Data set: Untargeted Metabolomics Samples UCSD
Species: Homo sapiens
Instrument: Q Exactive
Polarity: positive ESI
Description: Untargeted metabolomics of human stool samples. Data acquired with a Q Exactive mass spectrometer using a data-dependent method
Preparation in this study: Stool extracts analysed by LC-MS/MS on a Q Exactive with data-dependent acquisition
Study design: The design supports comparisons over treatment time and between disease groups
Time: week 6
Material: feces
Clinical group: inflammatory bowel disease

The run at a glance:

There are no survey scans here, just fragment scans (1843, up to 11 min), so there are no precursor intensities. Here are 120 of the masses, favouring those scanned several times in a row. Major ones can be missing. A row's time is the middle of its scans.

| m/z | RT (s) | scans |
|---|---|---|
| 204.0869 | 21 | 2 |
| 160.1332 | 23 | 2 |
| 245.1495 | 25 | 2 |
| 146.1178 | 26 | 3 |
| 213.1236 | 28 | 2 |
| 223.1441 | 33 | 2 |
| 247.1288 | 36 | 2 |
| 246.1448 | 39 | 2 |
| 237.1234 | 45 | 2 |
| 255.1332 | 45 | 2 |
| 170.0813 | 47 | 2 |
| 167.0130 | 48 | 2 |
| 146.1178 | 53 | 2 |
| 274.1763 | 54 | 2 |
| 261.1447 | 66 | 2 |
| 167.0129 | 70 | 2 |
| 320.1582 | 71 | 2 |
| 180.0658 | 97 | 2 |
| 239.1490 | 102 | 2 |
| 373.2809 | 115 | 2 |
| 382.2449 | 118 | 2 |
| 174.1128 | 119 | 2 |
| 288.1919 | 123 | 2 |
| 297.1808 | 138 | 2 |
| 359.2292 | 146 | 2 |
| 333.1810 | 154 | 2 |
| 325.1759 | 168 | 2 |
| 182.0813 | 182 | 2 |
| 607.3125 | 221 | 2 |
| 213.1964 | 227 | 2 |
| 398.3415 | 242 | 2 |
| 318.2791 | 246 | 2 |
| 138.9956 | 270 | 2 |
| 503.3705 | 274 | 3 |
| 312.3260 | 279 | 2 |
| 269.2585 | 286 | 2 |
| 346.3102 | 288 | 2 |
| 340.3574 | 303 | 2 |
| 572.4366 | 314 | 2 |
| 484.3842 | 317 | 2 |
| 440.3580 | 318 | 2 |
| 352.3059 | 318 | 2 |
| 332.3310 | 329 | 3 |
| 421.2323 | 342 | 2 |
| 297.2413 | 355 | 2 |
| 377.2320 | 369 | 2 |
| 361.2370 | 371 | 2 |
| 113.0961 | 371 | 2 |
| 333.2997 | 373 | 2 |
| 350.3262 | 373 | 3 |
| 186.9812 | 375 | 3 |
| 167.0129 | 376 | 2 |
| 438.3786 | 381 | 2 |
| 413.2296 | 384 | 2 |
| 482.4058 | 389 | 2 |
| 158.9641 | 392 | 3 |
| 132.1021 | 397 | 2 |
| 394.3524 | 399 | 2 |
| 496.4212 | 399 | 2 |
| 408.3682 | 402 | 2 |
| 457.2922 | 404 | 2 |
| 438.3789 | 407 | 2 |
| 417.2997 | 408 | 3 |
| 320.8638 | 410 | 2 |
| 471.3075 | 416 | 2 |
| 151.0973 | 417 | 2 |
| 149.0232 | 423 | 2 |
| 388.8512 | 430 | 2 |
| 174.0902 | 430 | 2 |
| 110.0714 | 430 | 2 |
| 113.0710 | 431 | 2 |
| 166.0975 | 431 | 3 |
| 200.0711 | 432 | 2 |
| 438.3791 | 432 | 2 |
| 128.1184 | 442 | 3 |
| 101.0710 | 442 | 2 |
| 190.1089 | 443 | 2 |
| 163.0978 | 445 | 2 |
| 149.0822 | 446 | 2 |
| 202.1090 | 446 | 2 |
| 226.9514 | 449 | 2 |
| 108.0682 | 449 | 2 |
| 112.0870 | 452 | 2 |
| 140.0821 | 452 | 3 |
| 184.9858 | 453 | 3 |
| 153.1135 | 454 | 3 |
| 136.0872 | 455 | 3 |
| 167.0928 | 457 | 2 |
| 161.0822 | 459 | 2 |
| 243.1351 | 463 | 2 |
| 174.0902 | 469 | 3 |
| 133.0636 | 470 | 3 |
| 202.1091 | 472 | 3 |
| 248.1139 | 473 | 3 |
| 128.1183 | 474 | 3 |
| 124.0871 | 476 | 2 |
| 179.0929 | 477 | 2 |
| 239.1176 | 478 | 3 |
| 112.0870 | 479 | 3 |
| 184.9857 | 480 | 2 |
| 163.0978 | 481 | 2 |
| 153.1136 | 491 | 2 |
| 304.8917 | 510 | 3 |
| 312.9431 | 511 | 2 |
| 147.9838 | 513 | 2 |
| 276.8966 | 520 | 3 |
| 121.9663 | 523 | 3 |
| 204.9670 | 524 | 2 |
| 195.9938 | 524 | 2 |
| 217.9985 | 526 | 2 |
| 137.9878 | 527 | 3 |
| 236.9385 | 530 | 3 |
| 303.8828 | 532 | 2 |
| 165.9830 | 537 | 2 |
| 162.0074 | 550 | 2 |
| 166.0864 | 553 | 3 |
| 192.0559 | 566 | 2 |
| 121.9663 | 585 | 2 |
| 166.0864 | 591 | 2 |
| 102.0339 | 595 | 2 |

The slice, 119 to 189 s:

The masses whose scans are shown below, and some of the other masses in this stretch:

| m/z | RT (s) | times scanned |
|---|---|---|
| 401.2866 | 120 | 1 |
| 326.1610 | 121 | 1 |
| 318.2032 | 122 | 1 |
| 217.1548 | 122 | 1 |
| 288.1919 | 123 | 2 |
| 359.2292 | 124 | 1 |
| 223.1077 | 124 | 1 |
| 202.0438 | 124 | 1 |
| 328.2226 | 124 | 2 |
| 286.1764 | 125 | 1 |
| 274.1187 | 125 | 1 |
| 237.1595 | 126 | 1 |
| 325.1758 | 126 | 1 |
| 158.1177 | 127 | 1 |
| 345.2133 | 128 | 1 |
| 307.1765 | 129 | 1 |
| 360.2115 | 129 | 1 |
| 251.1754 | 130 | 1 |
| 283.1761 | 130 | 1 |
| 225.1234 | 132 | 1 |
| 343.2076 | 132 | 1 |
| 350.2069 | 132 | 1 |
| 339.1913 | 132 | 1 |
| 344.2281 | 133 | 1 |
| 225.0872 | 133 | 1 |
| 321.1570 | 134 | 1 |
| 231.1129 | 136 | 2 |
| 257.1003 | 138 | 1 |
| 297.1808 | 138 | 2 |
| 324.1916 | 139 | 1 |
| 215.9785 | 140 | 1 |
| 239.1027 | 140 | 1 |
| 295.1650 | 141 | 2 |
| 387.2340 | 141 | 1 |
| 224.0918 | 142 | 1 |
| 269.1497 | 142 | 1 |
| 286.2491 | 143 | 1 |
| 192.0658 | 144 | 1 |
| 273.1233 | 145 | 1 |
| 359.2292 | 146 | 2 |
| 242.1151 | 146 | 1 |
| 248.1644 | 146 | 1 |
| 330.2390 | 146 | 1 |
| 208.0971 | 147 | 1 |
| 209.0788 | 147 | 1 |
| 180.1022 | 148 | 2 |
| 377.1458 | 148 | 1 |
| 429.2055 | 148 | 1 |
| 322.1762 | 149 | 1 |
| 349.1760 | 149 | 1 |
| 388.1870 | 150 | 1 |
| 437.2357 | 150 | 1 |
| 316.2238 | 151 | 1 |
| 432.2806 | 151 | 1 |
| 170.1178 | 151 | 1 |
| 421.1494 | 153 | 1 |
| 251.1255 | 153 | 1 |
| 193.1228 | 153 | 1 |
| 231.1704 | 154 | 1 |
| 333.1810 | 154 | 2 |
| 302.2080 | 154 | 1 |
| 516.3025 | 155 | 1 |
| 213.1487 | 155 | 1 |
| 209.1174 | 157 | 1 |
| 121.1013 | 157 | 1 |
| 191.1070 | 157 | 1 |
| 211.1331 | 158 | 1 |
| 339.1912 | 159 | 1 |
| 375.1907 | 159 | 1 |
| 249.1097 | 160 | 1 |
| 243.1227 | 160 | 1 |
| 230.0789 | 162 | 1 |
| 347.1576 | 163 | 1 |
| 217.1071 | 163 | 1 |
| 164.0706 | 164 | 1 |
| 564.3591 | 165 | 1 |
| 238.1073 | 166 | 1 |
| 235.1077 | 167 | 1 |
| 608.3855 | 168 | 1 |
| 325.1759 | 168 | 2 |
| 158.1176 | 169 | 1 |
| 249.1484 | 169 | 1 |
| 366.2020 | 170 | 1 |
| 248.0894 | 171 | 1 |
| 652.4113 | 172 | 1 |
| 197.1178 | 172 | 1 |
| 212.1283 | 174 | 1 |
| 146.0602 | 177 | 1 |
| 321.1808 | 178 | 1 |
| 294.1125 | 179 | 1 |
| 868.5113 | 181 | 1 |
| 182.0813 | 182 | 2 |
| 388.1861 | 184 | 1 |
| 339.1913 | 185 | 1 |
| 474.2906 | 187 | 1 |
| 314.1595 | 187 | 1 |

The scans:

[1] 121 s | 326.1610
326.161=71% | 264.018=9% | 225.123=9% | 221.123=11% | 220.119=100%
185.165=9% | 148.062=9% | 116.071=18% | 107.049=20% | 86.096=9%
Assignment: Ion formula probably C17H20N5O2+. Confidence 0.67.
Structure candidates for C17H19N5O2 [M+H]+, most likely first: 4-[[[9-(oxan-2-yl)purin-6-yl]amino]methyl]phenol, Oc1ccc(CNc2ncnc3c2ncn3C2CCCCO2)cc1: 0.32; 2-[[[9-(oxan-2-yl)purin-6-yl]amino]methyl]phenol, Oc1ccccc1CNc1ncnc2c1ncn2C1CCCCO1: 0.03; something else: 0.65
Peak assignments: m/z 86.096 C5H12N+; m/z 107.049 C7H7O+; m/z 116.071 C5H10NO2+; m/z 148.062 C6H6N5+; m/z 220.119 C10H14N5O+; m/z 326.161 precursor

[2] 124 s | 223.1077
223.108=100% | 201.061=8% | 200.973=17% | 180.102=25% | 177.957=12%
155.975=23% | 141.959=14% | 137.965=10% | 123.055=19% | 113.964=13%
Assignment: Tentatively 5-(3-carbamoylpyridin-1-ium-1-yl)pentanoic acid, NC(=O)c1ccc[n+](CCCCC(=O)O)c1 (C11H15N2O3, [M]+).

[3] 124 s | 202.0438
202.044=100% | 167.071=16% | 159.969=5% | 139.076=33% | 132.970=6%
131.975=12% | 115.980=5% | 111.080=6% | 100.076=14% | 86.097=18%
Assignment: Unassigned.

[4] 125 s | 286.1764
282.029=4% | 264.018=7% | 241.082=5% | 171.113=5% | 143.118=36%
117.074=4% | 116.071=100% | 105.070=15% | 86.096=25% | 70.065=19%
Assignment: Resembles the [M+H]+ spectrum of Valylproline (CC(C)C(N)C(=O)N1CCCC1C(=O)O, m/z 215.1390); the precursor differs by +C3H5NO. (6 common, 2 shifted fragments) So [M+H]+ of C13H23N3O4. The scaffold is a hypothesis.
Peak assignments: m/z 70.065 C4H8N+; m/z 86.096 C5H12N+; m/z 116.071 C5H10NO2+; m/z 143.118 C7H15N2O+

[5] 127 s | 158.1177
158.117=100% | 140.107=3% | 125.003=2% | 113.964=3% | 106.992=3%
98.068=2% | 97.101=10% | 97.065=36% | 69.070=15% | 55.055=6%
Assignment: Ion formula C8H16NO2+; adduct and structure open. Confidence 1.00.
Peak assignments: m/z 55.055 C4H7+; m/z 69.070 C5H9+ (loss of C3H7NO2); m/z 97.065 C6H9O+ (loss of C2H7NO); m/z 97.101 C7H13+ (loss of CH3NO2); m/z 140.107 C8H14NO+ (loss of H2O); m/z 158.117 precursor

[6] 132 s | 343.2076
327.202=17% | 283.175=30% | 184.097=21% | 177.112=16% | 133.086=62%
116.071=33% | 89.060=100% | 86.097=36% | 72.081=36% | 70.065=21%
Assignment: By mass alone: 133.086 C6H13O3+, 116.071 C5H10NO2+, 89.060 C4H9O2+, 86.097 C5H12N+, 72.081 C4H10N+, 70.065 C4H8N+. Often a marker: 133.086 (polyethylene glycol unit), 89.060 (polyethylene glycol unit), 86.097 (leucine or isoleucine immonium); isomers are possible.

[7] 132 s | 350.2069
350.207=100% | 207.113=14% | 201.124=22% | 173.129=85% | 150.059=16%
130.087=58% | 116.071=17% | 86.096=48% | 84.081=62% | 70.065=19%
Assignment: Likely formula C18H27N3O4 ([M+H]+, ion C18H28N3O4+). This scan alone may not settle the call. Confidence 0.85.
Structure candidates for C18H27N3O4 [M+H]+, most likely first: Phe-Ile-Ala, CCC(C)C(NC(=O)C(N)Cc1ccccc1)C(=O)NC(C)C(=O)O: 0.05; Leu-Phe-Ala, CC(C)CC(N)C(=O)NC(Cc1ccccc1)C(=O)NC(C)C(=O)O: 0.05; Ile-Phe-Ala, CCC(C)C(N)C(=O)NC(Cc1ccccc1)C(=O)NC(C)C(=O)O: 0.03; something else: 0.87
Peak assignments: m/z 70.065 C4H8N+; m/z 84.081 C5H10N+; m/z 86.096 C5H12N+; m/z 116.071 C5H10NO2+; m/z 130.087 C6H12NO2+; m/z 173.129 C8H17N2O2+; m/z 201.124 C9H17N2O3+; m/z 207.113 C11H15N2O2+; m/z 350.207 precursor

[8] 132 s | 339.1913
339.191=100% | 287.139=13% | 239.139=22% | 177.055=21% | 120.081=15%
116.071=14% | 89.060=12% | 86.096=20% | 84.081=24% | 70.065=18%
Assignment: Ion formula probably C17H27N2O5+. Confidence 0.63.
Peak assignments: m/z 70.065 C4H8N+; m/z 84.081 C5H10N+; m/z 86.096 C5H12N+; m/z 116.071 C5H10NO2+; m/z 120.081 C8H10N+; m/z 177.055 C10H9O3+; m/z 239.139 C12H19N2O3+; m/z 287.139 C16H19N2O3+; m/z 339.191 precursor

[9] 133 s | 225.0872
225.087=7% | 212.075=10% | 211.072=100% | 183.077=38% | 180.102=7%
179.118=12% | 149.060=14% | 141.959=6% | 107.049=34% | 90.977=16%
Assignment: Likely formula C10H12N2O4 ([M+H]+, ion C10H13N2O4+). Confidence 0.94.
Peak assignments: m/z 107.049 C7H7O+; m/z 149.060 C9H9O2+ (loss of CH4N2O2); m/z 183.077 C8H11N2O3+ (loss of C2H2O); m/z 211.072 C9H11N2O4+ (loss of CH2); m/z 225.087 precursor

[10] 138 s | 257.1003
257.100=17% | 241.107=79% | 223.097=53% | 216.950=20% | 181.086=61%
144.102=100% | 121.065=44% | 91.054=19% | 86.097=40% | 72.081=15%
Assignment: By mass alone: 121.065 C8H9O+, 91.054 C7H7+, 86.097 C5H12N+, 72.081 C4H10N+. Often a marker: 91.054 (benzyl or tropylium), 86.097 (leucine or isoleucine immonium); isomers are possible.

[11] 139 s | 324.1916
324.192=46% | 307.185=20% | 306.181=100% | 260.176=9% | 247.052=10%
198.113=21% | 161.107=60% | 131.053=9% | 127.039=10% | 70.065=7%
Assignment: Likely formula C16H25N3O4 ([M+H]+, ion C16H26N3O4+). Confidence 0.84.
Peak assignments: m/z 70.065 C4H8N+; m/z 127.039 C6H7O3+; m/z 161.107 C10H13N2+; m/z 198.113 C10H16NO3+; m/z 260.176 C15H22N3O+ (loss of CH2O2 + H2O); m/z 306.181 C16H24N3O3+ (loss of H2O); m/z 324.192 precursor

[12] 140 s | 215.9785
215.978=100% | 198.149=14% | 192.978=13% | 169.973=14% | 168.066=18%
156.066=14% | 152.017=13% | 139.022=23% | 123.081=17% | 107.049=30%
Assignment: Ion formula probably C7H6NO3S2+. This spectrum alone may not be enough to confirm it.

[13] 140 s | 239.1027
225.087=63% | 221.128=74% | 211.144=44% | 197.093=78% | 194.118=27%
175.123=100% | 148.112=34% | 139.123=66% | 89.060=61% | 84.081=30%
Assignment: Likely formula C11H14N2O4 ([M+H]+, ion C11H15N2O4+). Confidence 0.73.
Peak assignments: m/z 84.081 C5H10N+; m/z 89.060 C4H9O2+; m/z 139.123 C8H15N2+ (loss of C3O4); m/z 148.112 C10H14N+ (loss of CHNO4); m/z 197.093 C9H13N2O3+ (loss of C2H2O); m/z 225.087 C10H13N2O4+ (loss of CH2)

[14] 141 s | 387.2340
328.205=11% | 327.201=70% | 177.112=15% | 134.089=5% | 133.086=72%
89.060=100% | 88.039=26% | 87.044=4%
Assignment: Likely formula C15H31NO9 ([M+NH4]+, ion C15H35N2O9+). Confidence 0.81.
Structure candidates for C15H31NO9 [M+NH4]+, most likely first: NC(=O)OCCOCCOCCOCCOCCOCCOCCO (in silico): 0.20; something else: 0.80
Peak assignments: m/z 87.044 C4H7O2+; m/z 88.039 C3H6NO2+; m/z 89.060 C4H9O2+; m/z 133.086 C6H13O3+; m/z 177.112 C8H17O4+; m/z 327.201 C14H31O8+ (loss of CH4N2O)

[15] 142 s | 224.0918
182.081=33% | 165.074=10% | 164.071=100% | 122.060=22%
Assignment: Ion formula C11H14NO4+; adduct and structure open. Confidence 1.00.
Peak assignments: m/z 122.060 C7H8NO+; m/z 164.071 C9H10NO2+ (loss of C2H4O2); m/z 182.081 C9H12NO3+ (loss of C2H2O)

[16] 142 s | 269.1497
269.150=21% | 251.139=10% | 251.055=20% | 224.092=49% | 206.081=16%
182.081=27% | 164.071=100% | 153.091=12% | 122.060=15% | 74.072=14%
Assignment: Likely formula C13H20N2O4 ([M+H]+, ion C13H21N2O4+). Confidence 0.80.
Peak assignments: m/z 122.060 C7H8NO+; m/z 153.091 C9H13O2+; m/z 164.071 C9H10NO2+; m/z 182.081 C9H12NO3+ (loss of C4H9NO); m/z 206.081 C11H12NO3+; m/z 224.092 C11H14NO4+ (loss of C2H7N); m/z 251.139 C13H19N2O3+ (loss of H2O); m/z 269.150 precursor

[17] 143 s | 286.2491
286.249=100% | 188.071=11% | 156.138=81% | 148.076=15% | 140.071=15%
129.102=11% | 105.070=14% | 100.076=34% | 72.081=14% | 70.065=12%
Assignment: Likely formula C15H31N3O2 ([M+H]+, ion C15H32N3O2+). Confidence 0.81.
Peak assignments: m/z 70.065 C4H8N+; m/z 72.081 C4H10N+; m/z 100.076 C5H10NO+; m/z 105.070 C8H9+; m/z 129.102 C6H13N2O+; m/z 140.071 C7H10NO2+; m/z 148.076 C9H10NO+; m/z 156.138 C9H18NO+; m/z 286.249 precursor

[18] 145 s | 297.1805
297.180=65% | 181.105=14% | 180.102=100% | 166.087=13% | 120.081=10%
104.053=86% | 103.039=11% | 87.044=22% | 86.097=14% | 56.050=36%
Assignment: Ion formula probably C15H25N2O4+. Confidence 0.51.
Peak assignments: m/z 56.050 C3H6N+; m/z 86.097 C5H12N+; m/z 87.044 C4H7O2+; m/z 103.039 C4H7O3+; m/z 120.081 C8H10N+; m/z 166.087 C9H12NO2+; m/z 180.102 C10H14NO2+; m/z 297.180 precursor

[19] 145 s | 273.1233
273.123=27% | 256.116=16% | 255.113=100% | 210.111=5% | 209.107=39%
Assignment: Likely formula C15H16N2O3 ([M+H]+, ion C15H17N2O3+). Confidence 0.80.
Peak assignments: m/z 209.107 C14H13N2+ (loss of CH2O2 + H2O); m/z 255.113 C15H15N2O2+ (loss of H2O); m/z 273.123 precursor

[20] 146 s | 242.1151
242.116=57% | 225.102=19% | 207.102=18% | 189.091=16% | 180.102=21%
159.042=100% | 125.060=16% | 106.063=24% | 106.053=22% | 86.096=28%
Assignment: By mass alone: 125.060 C7H9O2+, 86.096 C5H12N+. Often a marker: 86.096 (leucine or isoleucine immonium); isomers are possible. Candidate ion formulas, none certain: C8H21NO5P+ 0.09.

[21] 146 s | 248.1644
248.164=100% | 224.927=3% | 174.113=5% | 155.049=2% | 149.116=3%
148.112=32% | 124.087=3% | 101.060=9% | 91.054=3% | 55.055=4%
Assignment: Ion formula C15H22NO2+; adduct and structure open. Confidence 1.00.
Peak assignments: m/z 55.055 C4H7+; m/z 91.054 C7H7+; m/z 101.060 C5H9O2+; m/z 148.112 C10H14N+; m/z 248.164 precursor

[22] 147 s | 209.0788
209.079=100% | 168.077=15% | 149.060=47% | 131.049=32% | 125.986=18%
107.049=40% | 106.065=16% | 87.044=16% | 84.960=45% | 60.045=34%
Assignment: By mass alone: 168.077 C7H10N3O2+, 106.065 C7H8N+, 87.044 C4H7O2+, 60.045 C2H6NO+.

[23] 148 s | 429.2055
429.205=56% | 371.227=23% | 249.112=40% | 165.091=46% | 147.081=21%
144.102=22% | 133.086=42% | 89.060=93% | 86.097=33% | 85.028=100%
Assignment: Candidate ion formulas, none certain: C20H33N2O6S+ 0.51. Under C20H33N2O6S+: fragments: 249.112 C14H17O4+, 165.091 C10H13O2+, 147.081 C10H11O+, 144.102 C7H14NO2+, 133.086 C6H13O3+, 89.060 C4H9O2+, 86.097 C5H12N+, 85.028 C4H5O2+.

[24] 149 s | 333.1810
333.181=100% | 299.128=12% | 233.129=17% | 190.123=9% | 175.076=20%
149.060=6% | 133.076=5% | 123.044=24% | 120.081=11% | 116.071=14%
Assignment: Ion formula probably C18H25N2O4+. Confidence 0.58.
Peak assignments: m/z 116.071 C5H10NO2+; m/z 120.081 C8H10N+; m/z 123.044 C7H7O2+; m/z 133.076 C8H9N2+; m/z 149.060 C9H9O2+; m/z 175.076 C11H11O2+; m/z 190.123 C12H16NO+; m/z 233.129 C13H17N2O2+; m/z 333.181 precursor

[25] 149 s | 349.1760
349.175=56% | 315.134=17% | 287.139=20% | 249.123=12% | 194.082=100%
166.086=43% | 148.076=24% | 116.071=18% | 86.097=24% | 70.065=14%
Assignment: Likely formula C18H24N2O5 ([M+H]+, ion C18H25N2O5+). Confidence 0.75.
Peak assignments: m/z 70.065 C4H8N+; m/z 86.097 C5H12N+; m/z 116.071 C5H10NO2+; m/z 148.076 C9H10NO+; m/z 166.086 C9H12NO2+; m/z 194.082 C10H12NO3+; m/z 249.123 C13H17N2O3+; m/z 287.139 C16H19N2O3+ (loss of C2H6O2); m/z 315.134 C17H19N2O4+; m/z 349.175 precursor

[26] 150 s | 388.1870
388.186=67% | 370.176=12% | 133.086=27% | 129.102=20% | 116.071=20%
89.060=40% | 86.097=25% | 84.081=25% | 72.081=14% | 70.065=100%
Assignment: Mass differences fit H2O to 370.176. Candidate ion formulas, none certain: C20H26N3O5+ 0.88. The first would be C20H25N3O5 as [M+H]+. Under C20H26N3O5+: assigned ions: 370.176 C20H24N3O4+, 129.102 C6H13N2O+, 116.071 C5H10NO2+, 86.097 C5H12N+, 84.081 C5H10N+, 72.081 C4H10N+, 70.065 C4H8N+.

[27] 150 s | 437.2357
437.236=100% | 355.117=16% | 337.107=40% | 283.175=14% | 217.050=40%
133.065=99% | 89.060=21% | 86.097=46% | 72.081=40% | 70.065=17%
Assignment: Likely formula C19H34N4O6 ([M+Na]+, ion C19H34N4NaO6+). This ion alone may not settle the call. Confidence 0.72.
Peak assignments: m/z 70.065 C4H8N+; m/z 72.081 C4H10N+; m/z 86.097 C5H12N+; m/z 89.060 C4H9O2+; m/z 133.065 C9H9O+; m/z 283.175 C11H24N4NaO3+; m/z 437.236 precursor

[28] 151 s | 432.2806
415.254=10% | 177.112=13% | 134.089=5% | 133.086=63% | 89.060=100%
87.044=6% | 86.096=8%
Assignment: Elutes with scan 27, and together they fit one molecule, C19H34N4O6, as [M+Na]+ there and [M+NH4]+ here. Going by this scan only: [M+NH4]+ of C18H38O10, probably Nonaethylene glycol, OCCOCCOCCOCCOCCOCCOCCOCCOCCO. Confidence 0.87.
Structure candidates for C18H38O10 [M+NH4]+, most likely first: Nonaethylene glycol, OCCOCCOCCOCCOCCOCCOCCOCCOCCO: 0.87; something else: 0.13
Peak assignments: m/z 87.044 C4H7O2+; m/z 89.060 C4H9O2+; m/z 133.086 C6H13O3+; m/z 177.112 C8H17O4+; m/z 415.254 C18H39O10+ (loss of NH3)

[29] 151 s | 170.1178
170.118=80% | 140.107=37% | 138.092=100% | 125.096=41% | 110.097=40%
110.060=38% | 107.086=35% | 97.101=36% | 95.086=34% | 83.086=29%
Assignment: Ion formula C9H16NO2+; adduct and structure open. Confidence 0.98.
Peak assignments: m/z 83.086 C6H11+ (loss of C3H5NO2); m/z 95.086 C7H11+ (loss of C2H5NO2); m/z 97.101 C7H13+ (loss of C2H3NO2); m/z 107.086 C8H11+ (loss of CH5NO2); m/z 110.060 C6H8NO+ (loss of C3H8O); m/z 110.097 C7H12N+ (loss of C2H4O2); m/z 125.096 C8H13O+ (loss of CH3NO); m/z 138.092 C8H12NO+ (loss of CH4O); m/z 140.107 C8H14NO+ (loss of CH2O); m/z 170.118 precursor

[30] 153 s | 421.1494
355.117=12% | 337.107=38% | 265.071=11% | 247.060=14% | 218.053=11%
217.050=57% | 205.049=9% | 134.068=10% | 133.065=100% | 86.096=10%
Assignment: Likely formula C21H24O9 ([M+H]+, ion C21H25O9+). Confidence 0.95.
Structure candidates for C21H24O9 [M+H]+, most likely first: OCC1OC(c2c(O)cc3c(c2O)CCC(c2ccc(O)cc2)O3)C(O)C(O)C1O (in silico): 0.09; OCC1OC(c2c(O)cc3c(c2O)CC(O)C(c2ccccc2)O3)C(O)C(O)C1O: 0.05; something else: 0.86
Peak assignments: m/z 133.065 C9H9O+; m/z 205.049 C11H9O4+; m/z 217.050 C12H9O4+; m/z 247.060 C13H11O5+; m/z 265.071 C13H13O6+; m/z 337.107 C20H17O5+; m/z 355.117 C20H19O6+

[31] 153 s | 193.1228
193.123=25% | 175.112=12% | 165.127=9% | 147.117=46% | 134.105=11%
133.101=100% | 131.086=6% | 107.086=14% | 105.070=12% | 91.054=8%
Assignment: Ion formula C12H17O2+; adduct and structure open. Confidence 1.00.
Structure candidates for C12H16O2 [M+H]+, most likely first: CC(=O)OC1CC2CC1C1CC=CC21: 0.21; C=C(C)C1C=CC2(C)OC(=O)CC2C1: 0.06; something else: 0.73
Peak assignments: m/z 91.054 C7H7+; m/z 105.070 C8H9+ (loss of C4H8O2); m/z 107.086 C8H11+ (loss of C4H6O2); m/z 131.086 C10H11+ (loss of C2H6O2); m/z 133.101 C10H13+ (loss of C2H4O2); m/z 147.117 C11H15+ (loss of CH2O2); m/z 165.127 C11H17O+ (loss of CO); m/z 175.112 C12H15O+ (loss of H2O); m/z 193.123 precursor

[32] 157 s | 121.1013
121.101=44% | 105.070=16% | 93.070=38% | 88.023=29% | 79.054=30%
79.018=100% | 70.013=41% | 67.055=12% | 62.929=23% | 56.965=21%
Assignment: Ion formula C9H13+; adduct and structure open. This scan alone may not settle the call. Much of the strong signal is not assigned to this ion.

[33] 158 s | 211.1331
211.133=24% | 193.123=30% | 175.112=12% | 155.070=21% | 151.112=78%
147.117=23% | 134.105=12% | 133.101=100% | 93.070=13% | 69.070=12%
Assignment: [M+H]+, C12H18O3, CCC=CCC1C(=O)CCC1CC(=O)O, Jasmonic acid [level 2].
Peak assignments: m/z 69.070 C5H9+; m/z 93.070 C7H9+; m/z 133.101 C10H13+ (loss of C2H6O3); m/z 147.117 C11H15+ (loss of CH2O2 + H2O); m/z 151.112 C10H15O+ (loss of C2H4O2); m/z 155.070 C8H11O3+ (loss of C4H8); m/z 175.112 C12H15O+ (loss of 2 H2O); m/z 193.123 C12H17O2+ (loss of H2O); m/z 211.133 precursor

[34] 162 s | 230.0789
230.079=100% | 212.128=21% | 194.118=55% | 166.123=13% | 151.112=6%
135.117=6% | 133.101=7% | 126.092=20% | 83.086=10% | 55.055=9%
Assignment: Ion formula probably C11H13NNaO3+. This ion alone may not settle the call.

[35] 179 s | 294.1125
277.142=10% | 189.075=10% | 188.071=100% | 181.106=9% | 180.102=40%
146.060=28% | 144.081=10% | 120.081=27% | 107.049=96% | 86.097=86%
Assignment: Likely formula C18H15NO3 ([M+H]+, ion C18H16NO3+). Confidence 0.71.
Peak assignments: m/z 107.049 C7H7O+; m/z 120.081 C8H10N+; m/z 144.081 C10H10N+; m/z 146.060 C9H8NO+; m/z 188.071 C11H10NO2+

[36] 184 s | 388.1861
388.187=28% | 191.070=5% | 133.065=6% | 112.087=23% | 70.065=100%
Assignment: By mass alone: 112.087 C5H10N3+, 70.065 C4H8N+. Often a marker: 70.065 (proline immonium); isomers are possible. Candidate ion formulas, none certain: C20H26N3O5+ 0.29.

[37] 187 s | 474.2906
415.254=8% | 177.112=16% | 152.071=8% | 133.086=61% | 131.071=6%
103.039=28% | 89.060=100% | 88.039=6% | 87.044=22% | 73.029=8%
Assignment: Likely formula C20H40O11 ([M+NH4]+, ion C20H44NO11+). Confidence 0.87.
Peak assignments: m/z 73.029 C3H5O2+; m/z 87.044 C4H7O2+; m/z 89.060 C4H9O2+; m/z 103.039 C4H7O3+; m/z 131.071 C6H11O3+; m/z 133.086 C6H13O3+; m/z 152.071 C8H10NO2+; m/z 177.112 C8H17O4+; m/z 415.254 C18H39O10+ (loss of C2H5NO)

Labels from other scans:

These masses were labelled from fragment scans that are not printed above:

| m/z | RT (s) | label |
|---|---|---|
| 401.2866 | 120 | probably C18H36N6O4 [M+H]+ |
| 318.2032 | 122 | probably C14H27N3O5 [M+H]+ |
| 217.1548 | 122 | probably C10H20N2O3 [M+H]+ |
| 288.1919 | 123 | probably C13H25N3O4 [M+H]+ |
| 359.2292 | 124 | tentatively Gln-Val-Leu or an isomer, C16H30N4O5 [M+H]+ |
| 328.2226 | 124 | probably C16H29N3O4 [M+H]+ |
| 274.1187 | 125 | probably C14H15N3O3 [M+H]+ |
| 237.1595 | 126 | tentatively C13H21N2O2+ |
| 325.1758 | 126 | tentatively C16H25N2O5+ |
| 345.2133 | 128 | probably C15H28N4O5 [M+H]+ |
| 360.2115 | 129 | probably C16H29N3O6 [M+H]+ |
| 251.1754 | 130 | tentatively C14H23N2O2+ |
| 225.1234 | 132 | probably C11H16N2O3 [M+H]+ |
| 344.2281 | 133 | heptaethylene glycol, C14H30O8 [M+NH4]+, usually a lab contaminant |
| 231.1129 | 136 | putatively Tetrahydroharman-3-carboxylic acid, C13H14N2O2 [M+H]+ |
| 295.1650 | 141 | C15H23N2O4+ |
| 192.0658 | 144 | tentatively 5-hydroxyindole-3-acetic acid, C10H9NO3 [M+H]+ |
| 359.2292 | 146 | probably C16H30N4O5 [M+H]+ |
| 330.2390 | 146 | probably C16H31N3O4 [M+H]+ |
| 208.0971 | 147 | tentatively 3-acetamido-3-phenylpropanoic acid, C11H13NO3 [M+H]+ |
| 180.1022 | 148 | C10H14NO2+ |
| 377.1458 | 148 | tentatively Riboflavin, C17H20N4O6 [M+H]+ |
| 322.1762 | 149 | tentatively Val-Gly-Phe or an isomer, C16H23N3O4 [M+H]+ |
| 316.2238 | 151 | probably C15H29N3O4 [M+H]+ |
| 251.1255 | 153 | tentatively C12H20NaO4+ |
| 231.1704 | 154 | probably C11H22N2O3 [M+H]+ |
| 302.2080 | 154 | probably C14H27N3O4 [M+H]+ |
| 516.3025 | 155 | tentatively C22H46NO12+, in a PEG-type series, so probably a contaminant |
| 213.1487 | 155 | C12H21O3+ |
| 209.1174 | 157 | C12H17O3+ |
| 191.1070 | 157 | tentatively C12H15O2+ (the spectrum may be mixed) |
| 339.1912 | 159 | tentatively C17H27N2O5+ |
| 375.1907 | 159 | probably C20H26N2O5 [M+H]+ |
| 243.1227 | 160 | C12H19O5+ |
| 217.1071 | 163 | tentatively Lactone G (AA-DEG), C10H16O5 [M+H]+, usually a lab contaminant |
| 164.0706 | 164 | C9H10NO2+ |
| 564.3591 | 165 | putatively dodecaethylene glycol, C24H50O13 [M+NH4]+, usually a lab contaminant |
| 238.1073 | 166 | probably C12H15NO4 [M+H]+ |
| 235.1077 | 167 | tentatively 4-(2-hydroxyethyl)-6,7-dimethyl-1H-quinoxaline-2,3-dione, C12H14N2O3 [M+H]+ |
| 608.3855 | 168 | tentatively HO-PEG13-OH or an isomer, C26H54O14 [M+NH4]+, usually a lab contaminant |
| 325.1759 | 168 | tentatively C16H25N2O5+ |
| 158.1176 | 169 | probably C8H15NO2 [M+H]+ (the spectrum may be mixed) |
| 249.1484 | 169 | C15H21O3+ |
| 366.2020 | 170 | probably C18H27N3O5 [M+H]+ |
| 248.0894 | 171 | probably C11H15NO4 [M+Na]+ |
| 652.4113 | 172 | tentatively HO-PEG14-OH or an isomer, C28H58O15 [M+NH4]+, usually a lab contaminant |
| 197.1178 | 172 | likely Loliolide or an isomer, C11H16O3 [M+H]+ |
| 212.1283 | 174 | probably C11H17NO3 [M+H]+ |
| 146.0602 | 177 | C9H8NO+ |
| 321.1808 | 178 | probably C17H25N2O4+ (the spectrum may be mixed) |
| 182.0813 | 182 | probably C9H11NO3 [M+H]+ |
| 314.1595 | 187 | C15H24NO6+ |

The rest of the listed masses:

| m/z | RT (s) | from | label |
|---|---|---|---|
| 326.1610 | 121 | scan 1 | tentatively C17H20N5O2+ |
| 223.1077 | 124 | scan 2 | tentatively 5-(3-carbamoylpyridin-1-ium-1-yl)pentanoic acid, C11H15N2O3 [M]+ |
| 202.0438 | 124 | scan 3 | unassigned |
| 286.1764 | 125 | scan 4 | probably C13H23N3O4 [M+H]+ |
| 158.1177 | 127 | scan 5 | C8H16NO2+ |
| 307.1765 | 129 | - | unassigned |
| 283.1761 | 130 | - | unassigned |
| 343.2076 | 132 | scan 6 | unassigned |
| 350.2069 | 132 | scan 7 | probably C18H27N3O4 [M+H]+ |
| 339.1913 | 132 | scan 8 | tentatively C17H27N2O5+ |
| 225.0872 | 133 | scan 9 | probably C10H12N2O4 [M+H]+ |
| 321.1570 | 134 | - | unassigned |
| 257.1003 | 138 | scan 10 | unassigned |
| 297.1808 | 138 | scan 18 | tentatively C15H25N2O4+ |
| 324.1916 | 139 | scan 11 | probably C16H25N3O4 [M+H]+ |
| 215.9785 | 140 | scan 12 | tentatively C7H6NO3S2+ |
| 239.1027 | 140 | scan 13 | probably C11H14N2O4 [M+H]+ |
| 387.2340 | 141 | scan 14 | probably C15H31NO9 [M+NH4]+ |
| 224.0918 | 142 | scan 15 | C11H14NO4+ |
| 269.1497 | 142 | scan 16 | probably C13H20N2O4 [M+H]+ |
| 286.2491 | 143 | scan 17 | probably C15H31N3O2 [M+H]+ |
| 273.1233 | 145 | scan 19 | probably C15H16N2O3 [M+H]+ |
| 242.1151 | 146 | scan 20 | unassigned |
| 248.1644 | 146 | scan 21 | C15H22NO2+ |
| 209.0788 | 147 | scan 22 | unassigned |
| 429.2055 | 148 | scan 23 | unassigned |
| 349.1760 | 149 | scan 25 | probably C18H24N2O5 [M+H]+ |
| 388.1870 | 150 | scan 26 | unassigned |
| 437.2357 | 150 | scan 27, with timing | probably C19H34N4O6 [M+Na]+, though it may just be [M+Na]+ of the molecule that gives 432.2806 (likely Nonaethylene glycol), usually a lab contaminant |
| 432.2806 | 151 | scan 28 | likely Nonaethylene glycol, C18H38O10 [M+NH4]+, usually a lab contaminant |
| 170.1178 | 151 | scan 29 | C9H16NO2+ |
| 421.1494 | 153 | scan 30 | probably C21H24O9 [M+H]+ |
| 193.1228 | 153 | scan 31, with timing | probably [M+H-H2O]+ of the molecule that gives 211.1331 (putatively Jasmonic acid) |
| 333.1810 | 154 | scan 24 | tentatively C18H25N2O4+ |
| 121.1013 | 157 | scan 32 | probably C9H13+ (the spectrum may be mixed) |
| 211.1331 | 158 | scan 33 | putatively Jasmonic acid, C12H18O3 [M+H]+ |
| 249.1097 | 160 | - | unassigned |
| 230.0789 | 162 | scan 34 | tentatively C11H13NNaO3+ |
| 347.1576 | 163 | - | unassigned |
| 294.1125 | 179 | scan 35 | probably C18H15NO3 [M+H]+ |
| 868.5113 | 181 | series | likely an ethoxylated polymer, one of a series with steps of C2H4O |
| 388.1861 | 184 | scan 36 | unassigned |
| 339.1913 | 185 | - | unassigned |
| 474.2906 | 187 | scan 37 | probably C20H40O11 [M+NH4]+ |

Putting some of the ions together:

- At 158 s, 2 masses probably come from one molecule, putatively Jasmonic acid (C12H18O3): 211.1331 [M+H]+ and 193.1228 [M+H-H2O]+.